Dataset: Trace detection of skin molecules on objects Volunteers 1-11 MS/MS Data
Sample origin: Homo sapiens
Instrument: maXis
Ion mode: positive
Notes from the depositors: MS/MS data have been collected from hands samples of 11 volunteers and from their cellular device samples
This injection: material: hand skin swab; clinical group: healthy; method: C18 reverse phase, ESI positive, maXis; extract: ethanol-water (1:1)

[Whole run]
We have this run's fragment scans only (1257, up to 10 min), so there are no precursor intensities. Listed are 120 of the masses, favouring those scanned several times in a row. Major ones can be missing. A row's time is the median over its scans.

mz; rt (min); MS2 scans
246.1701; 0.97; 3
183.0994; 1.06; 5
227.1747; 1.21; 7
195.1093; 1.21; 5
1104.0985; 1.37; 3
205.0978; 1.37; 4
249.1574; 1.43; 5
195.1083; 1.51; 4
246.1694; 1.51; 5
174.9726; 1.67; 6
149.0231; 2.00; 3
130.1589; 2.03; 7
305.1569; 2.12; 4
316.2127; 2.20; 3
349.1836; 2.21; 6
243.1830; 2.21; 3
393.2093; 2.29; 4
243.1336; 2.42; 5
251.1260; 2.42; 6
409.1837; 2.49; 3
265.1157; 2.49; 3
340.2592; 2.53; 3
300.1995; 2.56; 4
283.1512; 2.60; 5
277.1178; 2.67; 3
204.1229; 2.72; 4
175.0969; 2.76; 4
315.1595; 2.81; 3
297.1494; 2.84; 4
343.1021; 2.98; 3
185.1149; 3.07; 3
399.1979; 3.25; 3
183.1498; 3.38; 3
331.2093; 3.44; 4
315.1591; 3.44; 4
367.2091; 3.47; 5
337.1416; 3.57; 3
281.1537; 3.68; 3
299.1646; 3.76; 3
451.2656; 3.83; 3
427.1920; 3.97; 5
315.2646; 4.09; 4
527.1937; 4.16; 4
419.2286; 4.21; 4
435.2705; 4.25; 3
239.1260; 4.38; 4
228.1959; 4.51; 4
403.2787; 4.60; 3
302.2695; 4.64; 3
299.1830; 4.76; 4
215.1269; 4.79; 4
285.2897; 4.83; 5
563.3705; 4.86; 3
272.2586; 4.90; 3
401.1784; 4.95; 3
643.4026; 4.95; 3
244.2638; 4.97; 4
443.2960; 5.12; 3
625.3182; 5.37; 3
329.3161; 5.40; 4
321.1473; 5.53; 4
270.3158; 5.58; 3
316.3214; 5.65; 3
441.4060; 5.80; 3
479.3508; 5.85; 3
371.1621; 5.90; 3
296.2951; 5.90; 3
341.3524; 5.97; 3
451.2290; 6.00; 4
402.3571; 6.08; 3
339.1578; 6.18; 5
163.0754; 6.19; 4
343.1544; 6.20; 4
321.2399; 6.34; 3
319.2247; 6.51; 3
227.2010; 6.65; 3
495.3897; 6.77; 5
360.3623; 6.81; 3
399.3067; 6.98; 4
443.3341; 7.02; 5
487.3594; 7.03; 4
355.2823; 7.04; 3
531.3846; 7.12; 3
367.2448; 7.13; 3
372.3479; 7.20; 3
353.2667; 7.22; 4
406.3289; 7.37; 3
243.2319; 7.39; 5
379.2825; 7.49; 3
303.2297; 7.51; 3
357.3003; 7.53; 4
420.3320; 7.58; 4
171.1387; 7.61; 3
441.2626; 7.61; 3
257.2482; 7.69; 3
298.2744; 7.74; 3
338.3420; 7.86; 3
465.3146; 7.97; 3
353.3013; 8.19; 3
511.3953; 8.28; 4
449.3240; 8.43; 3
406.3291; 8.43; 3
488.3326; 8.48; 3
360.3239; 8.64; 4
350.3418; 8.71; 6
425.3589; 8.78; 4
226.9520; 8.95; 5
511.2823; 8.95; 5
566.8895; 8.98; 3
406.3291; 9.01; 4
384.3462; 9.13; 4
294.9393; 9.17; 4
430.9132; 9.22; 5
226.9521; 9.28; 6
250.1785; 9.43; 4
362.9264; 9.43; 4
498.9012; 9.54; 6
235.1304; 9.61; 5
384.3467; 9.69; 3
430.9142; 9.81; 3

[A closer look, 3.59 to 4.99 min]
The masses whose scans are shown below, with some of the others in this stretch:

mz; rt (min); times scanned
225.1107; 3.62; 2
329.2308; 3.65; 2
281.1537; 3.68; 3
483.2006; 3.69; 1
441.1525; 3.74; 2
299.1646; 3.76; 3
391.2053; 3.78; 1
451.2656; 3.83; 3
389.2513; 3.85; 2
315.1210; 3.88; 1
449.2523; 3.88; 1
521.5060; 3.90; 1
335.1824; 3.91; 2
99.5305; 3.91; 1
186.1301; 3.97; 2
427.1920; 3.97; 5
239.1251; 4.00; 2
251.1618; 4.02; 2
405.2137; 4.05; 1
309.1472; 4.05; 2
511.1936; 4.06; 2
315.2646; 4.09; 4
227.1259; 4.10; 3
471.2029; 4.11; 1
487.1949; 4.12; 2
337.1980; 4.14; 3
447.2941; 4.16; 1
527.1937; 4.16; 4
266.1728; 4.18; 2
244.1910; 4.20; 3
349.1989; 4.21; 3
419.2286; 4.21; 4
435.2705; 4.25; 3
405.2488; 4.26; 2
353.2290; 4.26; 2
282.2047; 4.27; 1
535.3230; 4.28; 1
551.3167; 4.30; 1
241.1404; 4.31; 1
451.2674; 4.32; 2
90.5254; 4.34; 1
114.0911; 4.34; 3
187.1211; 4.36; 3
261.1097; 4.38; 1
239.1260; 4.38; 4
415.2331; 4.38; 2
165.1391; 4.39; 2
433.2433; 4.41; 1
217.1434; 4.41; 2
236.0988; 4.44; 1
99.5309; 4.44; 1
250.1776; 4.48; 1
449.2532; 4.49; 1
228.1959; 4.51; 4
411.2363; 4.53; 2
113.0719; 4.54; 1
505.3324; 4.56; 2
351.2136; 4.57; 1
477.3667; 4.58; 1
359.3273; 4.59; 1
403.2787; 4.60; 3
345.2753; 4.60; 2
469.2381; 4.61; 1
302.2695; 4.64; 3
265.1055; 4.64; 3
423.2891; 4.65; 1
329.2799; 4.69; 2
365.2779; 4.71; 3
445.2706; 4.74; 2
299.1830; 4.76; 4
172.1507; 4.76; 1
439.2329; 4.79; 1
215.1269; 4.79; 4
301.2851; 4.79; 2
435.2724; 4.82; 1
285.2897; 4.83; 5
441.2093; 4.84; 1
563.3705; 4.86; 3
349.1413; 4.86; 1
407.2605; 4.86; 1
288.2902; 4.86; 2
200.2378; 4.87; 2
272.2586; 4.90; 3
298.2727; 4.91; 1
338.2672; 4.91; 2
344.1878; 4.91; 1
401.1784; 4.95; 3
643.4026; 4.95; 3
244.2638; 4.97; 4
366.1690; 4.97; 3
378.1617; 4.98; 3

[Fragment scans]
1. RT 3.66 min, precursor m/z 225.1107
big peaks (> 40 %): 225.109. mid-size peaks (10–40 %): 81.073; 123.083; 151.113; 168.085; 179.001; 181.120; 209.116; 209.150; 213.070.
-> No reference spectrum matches. No formula scored well. Losses from the precursor: CO2 to 181.120.

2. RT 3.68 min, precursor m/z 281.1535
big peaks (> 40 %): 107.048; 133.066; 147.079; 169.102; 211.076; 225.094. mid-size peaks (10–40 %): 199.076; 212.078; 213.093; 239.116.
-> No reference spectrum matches. No formula scored well. Low-mass fragments fit 169.102 C13H13+.

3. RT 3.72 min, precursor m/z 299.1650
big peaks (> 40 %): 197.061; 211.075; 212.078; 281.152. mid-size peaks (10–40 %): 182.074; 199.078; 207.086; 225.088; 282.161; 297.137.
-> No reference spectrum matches. No formula scored well. Losses from the precursor: H2O to 281.152.

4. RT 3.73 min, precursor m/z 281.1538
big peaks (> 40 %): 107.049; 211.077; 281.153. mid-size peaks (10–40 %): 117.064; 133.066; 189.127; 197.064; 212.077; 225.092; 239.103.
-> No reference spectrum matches. Ranked ion formulas (unconfirmed): C14H21N2O4+, score 0.13.

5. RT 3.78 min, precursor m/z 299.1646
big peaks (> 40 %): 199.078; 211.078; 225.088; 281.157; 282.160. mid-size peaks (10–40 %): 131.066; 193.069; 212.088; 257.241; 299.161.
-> Ion formula probably C12H28O6P+. This spectrum alone may not be enough to confirm it. Some main peaks are unassigned, so the spectrum may be mixed.

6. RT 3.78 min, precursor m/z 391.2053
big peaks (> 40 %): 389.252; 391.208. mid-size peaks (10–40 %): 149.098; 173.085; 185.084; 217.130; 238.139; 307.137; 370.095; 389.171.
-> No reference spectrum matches. No formula scored well.

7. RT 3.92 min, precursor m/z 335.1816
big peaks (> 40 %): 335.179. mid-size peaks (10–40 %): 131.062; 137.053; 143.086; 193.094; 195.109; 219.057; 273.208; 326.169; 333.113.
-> Ion formula probably C18H27N2O2S+. Some main peaks are unassigned, so the spectrum may be mixed.

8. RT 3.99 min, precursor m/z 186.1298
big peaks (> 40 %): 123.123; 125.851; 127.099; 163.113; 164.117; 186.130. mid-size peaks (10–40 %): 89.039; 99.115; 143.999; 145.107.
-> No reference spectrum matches. No formula scored well. Low-mass fragments fit 89.039 C7H5+.

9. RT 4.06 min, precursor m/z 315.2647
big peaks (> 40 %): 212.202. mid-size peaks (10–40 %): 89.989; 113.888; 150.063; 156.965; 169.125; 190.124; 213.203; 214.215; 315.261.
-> Ion formula probably C17H35N2O3+. A better scan would help confirm this. Some main peaks are unassigned, so the spectrum may be mixed.

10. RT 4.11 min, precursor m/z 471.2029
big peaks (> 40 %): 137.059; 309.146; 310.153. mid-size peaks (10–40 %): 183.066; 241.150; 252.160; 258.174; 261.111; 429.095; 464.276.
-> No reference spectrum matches. No formula scored well. Losses from the precursor: C6H10O5 to 309.146.

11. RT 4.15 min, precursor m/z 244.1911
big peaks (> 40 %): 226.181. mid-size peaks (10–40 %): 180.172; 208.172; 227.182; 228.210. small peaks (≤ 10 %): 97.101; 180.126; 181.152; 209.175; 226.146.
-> C13H26NO3+; most likely C13H25NO3 as [M+H]+. No structure assigned. (p = 0.72).
Assigned peaks: m/z 226.181 C13H24NO2+ (H2O lost); m/z 97.101 C7H13+
Structure candidates for C13H25NO3 [M+H]+, most likely first: N-Undecanoylglycine, CCCCCCCCCCC(=O)NCC(=O)O (0.34); not listed (0.66)

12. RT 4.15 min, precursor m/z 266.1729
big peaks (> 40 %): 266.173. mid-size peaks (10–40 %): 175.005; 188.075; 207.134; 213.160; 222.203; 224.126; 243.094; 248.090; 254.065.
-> Comes out with scan 11, and together they fit one molecule, C13H25NO3, as [M+H]+ there and [M+Na]+ here. That would make the ion C13H25NNaO3+.

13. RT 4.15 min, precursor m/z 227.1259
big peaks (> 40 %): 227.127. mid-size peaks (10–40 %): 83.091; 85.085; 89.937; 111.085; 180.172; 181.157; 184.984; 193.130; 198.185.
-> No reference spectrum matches. No formula scored well.

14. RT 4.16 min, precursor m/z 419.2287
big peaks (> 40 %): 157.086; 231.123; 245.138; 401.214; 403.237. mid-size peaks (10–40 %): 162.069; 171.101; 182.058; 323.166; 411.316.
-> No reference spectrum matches. No formula scored well. Losses from the precursor: H2O to 401.214.

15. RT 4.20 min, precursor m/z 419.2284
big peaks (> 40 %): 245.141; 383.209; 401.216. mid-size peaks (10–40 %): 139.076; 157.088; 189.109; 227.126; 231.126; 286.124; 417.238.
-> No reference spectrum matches. No formula scored well. Losses from the precursor: H2O to 401.216.

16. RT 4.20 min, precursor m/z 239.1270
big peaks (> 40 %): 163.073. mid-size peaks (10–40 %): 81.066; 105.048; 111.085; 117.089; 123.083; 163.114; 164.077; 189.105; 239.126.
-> Ion formula probably C11H20NaO4+. This ion alone may not settle the call.

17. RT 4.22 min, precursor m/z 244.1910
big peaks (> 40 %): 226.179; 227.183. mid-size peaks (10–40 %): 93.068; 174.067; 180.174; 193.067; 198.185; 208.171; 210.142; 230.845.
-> Ion formula C13H26NO3+; adduct and structure open. A better scan would help confirm this. Some main peaks are unassigned, so the spectrum may be mixed.

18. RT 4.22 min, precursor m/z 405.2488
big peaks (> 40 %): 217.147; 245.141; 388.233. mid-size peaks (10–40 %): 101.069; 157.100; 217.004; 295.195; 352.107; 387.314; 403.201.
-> Ion formula probably C21H35F2O5+. A better scan would help confirm this. Some main peaks are unassigned, so the spectrum may be mixed.

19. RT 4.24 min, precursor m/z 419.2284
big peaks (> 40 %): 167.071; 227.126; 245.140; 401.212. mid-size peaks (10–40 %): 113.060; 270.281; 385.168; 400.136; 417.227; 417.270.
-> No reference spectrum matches. No formula scored well. Low-mass fragments fit 113.060 C6H9O2+.

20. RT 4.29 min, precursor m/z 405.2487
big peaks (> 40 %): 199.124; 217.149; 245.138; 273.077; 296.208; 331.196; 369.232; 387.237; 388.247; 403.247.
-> Ion formula probably C21H35F2O5+. A better scan would help confirm this. Some main peaks are unassigned, so the spectrum may be mixed.

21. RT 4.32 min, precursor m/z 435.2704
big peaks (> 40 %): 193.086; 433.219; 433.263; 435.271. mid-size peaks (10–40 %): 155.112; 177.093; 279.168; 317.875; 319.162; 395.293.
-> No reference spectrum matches. No formula scored well.

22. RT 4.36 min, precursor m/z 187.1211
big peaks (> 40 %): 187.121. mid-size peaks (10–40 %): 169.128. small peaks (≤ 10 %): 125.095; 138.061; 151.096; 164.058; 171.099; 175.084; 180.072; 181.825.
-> Ion formula probably C10H16N2Na+. This ion alone may not settle the call.

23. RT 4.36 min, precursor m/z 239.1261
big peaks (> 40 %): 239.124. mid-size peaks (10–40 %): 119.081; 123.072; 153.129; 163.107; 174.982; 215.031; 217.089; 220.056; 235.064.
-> Ion formula probably C11H20NaO4+. This ion alone may not settle the call. Some main peaks are unassigned, so the spectrum may be mixed.

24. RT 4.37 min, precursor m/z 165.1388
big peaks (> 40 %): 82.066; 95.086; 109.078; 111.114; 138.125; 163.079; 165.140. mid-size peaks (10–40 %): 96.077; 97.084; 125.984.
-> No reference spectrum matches. No formula scored well. Losses from the precursor: HCN to 138.125. Low-mass fragments fit 95.086 C7H11+, 82.066 C5H8N+.

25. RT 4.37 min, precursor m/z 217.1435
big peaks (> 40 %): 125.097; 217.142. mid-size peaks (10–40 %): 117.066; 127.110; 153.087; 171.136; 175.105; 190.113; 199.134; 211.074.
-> Ion formula probably C11H21O4+. A better scan would help confirm this.

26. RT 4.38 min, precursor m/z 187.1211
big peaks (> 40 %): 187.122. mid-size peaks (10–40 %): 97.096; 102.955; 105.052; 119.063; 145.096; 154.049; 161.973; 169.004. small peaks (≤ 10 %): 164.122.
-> Ion formula probably C10H16N2Na+. This ion alone may not settle the call. Some main peaks are unassigned, so the spectrum may be mixed.

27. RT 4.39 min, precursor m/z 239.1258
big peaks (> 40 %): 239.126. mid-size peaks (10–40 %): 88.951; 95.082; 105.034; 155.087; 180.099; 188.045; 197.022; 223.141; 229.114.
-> Ion formula probably C11H20NaO4+. This ion alone may not settle the call.

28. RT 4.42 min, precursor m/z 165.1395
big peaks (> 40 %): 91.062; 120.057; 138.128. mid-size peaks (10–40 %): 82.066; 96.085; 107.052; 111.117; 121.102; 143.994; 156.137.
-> Ion formula probably C10H17N2+. A better scan would help confirm this. Some main peaks are unassigned, so the spectrum may be mixed.

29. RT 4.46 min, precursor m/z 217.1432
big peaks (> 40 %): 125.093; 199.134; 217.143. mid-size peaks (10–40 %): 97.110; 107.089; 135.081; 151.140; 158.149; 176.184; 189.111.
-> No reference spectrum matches. No formula scored well. Losses from the precursor: C2H4 to 189.111.

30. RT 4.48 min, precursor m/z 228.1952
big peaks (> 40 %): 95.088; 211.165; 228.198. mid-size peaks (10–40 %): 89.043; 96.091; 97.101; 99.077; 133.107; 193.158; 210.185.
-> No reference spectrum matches. No formula scored well. Low-mass fragments fit 97.101 C7H13+.

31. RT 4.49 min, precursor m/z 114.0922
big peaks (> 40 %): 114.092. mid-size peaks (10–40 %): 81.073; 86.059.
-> C6H12NO+; most likely C6H11NO as [M+H]+. No structure assigned. A better scan would help confirm this. (p = 0.85).
Assigned peaks: m/z 114.092 precursor; m/z 86.059 C4H8NO+ (C2H4 lost)
Structure candidates for C6H11NO [M+H]+, most likely first: 1-Ethyl-2-pyrrolidinone, CCN1CCCC1=O (0.22); not listed (0.78)

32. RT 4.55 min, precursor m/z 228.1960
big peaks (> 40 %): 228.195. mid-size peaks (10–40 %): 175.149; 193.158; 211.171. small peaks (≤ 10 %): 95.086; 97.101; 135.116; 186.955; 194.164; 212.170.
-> Ion formula C13H26NO2+; adduct and structure open. A better scan would help confirm this.

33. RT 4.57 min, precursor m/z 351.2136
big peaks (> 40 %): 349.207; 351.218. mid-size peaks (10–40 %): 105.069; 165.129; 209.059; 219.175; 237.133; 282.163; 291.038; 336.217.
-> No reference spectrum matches. No formula scored well.

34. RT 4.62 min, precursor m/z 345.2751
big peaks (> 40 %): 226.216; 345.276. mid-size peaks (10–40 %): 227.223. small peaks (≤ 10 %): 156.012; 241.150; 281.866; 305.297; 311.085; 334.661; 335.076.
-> Ion formula probably C18H37N2O4+. A better scan would help confirm this. (p = 0.62).
Assigned peaks: m/z 345.276 precursor; m/z 226.216 C14H28NO+
Structure candidates for C18H36N2O4 [M+H]+, most likely first: CCCCCCCCCCCC(=O)NCCN(CCO)CC(=O)O (0.27); not listed (0.73)

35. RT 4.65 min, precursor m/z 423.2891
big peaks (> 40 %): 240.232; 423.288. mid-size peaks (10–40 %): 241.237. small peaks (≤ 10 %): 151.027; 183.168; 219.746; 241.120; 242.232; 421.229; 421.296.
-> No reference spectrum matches. Ranked ion formulas (unconfirmed): C23H39N2O5+, score 0.12.

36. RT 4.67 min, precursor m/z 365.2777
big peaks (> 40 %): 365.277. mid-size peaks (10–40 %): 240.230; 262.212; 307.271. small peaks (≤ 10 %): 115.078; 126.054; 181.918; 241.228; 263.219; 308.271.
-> [M+Na]+ of C19H38N2O3; a weak lead is Lauramidopropyl betaine, CCCCCCCCCCCC(=O)NCCC[N+](C)(C)CC(=O)[O-] or something close to it. A better scan would help confirm this. (p = 0.57).
Assigned peaks: m/z 365.277 precursor; m/z 307.271 C17H36N2NaO+ (C2H2O2 lost); m/z 241.228 C14H29N2O+; m/z 126.054 C6H8NO2+

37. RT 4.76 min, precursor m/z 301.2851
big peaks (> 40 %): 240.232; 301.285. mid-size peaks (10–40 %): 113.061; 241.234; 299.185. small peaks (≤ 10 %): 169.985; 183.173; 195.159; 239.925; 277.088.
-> C17H37N2O2+; most likely C17H36N2O2 as [M+H]+. No structure assigned. A better scan would help confirm this. (p = 0.82).
Assigned peaks: m/z 301.285 precursor; m/z 240.232 C15H30NO+ (C2H7NO lost); m/z 183.173 C12H23O+; m/z 113.061 C6H9O2+
Structure candidates, most likely first: lauramidopropyl dimethylamine oxide, CCCCCCCCCCCC(=O)NCCC[N+](C)(C)[O-] as [M+H]+ (0.24); N-[3-(2-hydroxyethylamino)propyl]dodecanamide, CCCCCCCCCCCC(=O)NCCCNCCO as [M+H]+ (0.05); 3-(dodecanoylamino)propyl-hydroxy-dimethylazanium, CCCCCCCCCCCC(=O)NCCC[N+](C)(C)O as [M]+ (0.05); N-[2-(2-hydroxyethylamino)ethyl]tridecanamide, CCCCCCCCCCCCC(=O)NCCNCCO as [M+H]+ (0.04); N-[3-(2-aminoethoxy)propyl]dodecanamide, CCCCCCCCCCCC(=O)NCCCOCCN as [M+H]+ (0.04); not listed (0.58)

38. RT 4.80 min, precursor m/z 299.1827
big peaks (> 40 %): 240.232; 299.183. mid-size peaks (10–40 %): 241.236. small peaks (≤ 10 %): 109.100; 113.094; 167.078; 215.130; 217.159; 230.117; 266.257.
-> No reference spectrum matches. No formula scored well. Low-mass fragments fit 109.100 C8H13+.

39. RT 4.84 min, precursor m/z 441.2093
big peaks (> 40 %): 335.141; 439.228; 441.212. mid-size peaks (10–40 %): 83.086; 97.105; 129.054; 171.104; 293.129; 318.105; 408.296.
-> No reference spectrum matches. No formula scored well. Low-mass fragments fit 83.086 C6H11+.

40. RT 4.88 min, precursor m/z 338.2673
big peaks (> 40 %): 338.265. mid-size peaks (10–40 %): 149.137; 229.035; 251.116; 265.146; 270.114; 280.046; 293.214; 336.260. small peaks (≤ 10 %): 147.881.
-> Ion formula probably C18H37NNaO3+. This ion alone may not settle the call.

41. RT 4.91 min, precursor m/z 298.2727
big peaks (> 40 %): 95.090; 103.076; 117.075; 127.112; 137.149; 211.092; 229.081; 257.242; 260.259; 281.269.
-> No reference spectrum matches. No formula scored well.

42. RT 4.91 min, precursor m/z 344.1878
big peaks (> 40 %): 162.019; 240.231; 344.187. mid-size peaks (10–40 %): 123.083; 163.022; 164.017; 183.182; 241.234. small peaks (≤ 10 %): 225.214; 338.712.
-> [M+Na]+ of C15H31NO4S; a weak lead is 2-[dodecanoyl(methyl)amino]ethanesulfonic acid, CCCCCCCCCCCC(=O)N(C)CCS(=O)(=O)O or something close to it. (p = 0.66). Class: Fatty Acyls. A better scan would help confirm this.
Assigned peaks: m/z 344.187 precursor; m/z 240.231 C15H30NO+

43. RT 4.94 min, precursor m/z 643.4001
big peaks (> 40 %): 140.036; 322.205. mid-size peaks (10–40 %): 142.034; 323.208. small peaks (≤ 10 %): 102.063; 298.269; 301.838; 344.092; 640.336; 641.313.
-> Comes out with scan 42, and together they fit one molecule, C15H31NO4S, as [M+Na]+ there and [2M+H]+ here. Going by this scan only: The ion at 322.205 would be the monomer if this is a proton-bound dimer. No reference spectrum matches. No formula scored well.

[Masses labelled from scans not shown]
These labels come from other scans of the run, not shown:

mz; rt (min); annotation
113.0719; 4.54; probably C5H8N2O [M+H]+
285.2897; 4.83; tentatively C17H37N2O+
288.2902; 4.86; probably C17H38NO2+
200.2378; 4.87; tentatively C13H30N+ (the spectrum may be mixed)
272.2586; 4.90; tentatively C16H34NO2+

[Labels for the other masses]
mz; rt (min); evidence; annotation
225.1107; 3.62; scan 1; unknown
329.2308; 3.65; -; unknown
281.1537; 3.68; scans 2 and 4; unknown
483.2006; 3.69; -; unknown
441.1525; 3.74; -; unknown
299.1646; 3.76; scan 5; tentatively C12H28O6P+ (the spectrum may be mixed)
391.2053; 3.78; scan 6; unknown
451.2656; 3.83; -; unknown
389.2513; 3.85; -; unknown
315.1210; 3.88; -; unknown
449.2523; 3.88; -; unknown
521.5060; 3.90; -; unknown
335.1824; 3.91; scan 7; tentatively C18H27N2O2S+ (the spectrum may be mixed)
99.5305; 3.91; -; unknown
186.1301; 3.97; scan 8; unknown
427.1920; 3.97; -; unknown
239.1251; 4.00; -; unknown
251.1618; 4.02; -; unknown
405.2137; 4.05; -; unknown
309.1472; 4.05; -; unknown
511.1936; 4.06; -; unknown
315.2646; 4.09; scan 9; tentatively C17H35N2O3+ (the spectrum may be mixed)
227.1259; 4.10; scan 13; unknown
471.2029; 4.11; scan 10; unknown
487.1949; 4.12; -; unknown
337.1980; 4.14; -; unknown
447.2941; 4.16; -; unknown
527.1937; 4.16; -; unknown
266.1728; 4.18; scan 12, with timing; probably [M+Na]+ of the molecule that gives 244.1910 (C13H25NO3)
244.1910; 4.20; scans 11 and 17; probably C13H25NO3 [M+H]+
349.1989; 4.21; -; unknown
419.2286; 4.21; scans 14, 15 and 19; unknown
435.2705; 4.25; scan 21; unknown
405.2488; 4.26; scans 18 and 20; tentatively C21H35F2O5+ (the spectrum may be mixed)
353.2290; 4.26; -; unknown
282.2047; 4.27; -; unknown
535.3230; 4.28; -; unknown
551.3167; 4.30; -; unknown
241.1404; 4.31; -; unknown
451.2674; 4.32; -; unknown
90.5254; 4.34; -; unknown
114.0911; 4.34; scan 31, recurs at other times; probably C6H11NO [M+H]+ (perhaps background, or a peak's tail)
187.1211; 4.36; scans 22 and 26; tentatively C10H16N2Na+
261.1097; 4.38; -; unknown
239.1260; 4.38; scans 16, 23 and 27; tentatively C11H20NaO4+
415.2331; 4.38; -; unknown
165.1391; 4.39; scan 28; tentatively C10H17N2+ (the spectrum may be mixed)
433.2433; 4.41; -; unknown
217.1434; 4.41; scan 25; tentatively C11H21O4+
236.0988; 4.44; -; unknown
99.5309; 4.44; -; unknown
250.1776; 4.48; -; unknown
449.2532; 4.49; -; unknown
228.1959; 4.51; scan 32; probably C13H26NO2+
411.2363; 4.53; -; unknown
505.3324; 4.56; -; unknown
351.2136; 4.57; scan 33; unknown
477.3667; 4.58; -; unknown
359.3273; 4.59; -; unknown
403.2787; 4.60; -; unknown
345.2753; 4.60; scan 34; tentatively C18H37N2O4+
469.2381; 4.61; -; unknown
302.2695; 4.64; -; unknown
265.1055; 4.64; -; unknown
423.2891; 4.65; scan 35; unknown
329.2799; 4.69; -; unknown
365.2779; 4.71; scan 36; tentatively Lauramidopropyl betaine or an isomer, C19H38N2O3 [M+Na]+, usually a lab contaminant
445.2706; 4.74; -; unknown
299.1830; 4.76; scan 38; unknown
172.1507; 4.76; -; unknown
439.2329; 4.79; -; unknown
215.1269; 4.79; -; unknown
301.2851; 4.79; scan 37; probably C17H36N2O2 [M+H]+
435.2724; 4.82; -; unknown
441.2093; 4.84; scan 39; unknown
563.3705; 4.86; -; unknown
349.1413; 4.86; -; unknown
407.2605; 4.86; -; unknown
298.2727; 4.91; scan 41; unknown
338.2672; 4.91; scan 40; tentatively C18H37NNaO3+
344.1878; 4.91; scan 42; tentatively 2-[dodecanoyl(methyl)amino]ethanesulfonic acid or an isomer, C15H31NO4S [M+Na]+, usually a lab contaminant
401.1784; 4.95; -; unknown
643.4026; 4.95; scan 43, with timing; probably [2M+H]+ of the molecule that gives 344.1878 (C15H31NO4S), usually a lab contaminant
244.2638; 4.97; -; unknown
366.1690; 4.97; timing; probably [M+2Na-H]+ of the molecule that gives 344.1878 (C15H31NO4S), usually a lab contaminant
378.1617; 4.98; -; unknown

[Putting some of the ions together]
- At 4.20 min, 2 masses probably come from one molecule, C13H25NO3: 244.1910 [M+H]+ and 266.1728 [M+Na]+.
- At 4.91 min, 3 masses probably come from one molecule, tentatively 2-[dodecanoyl(methyl)amino]ethanesulfonic acid or an isomer (C15H31NO4S), usually a lab contaminant: 344.1878 [M+Na]+, 366.1690 [M+2Na-H]+ and 643.4026 [2M+H]+.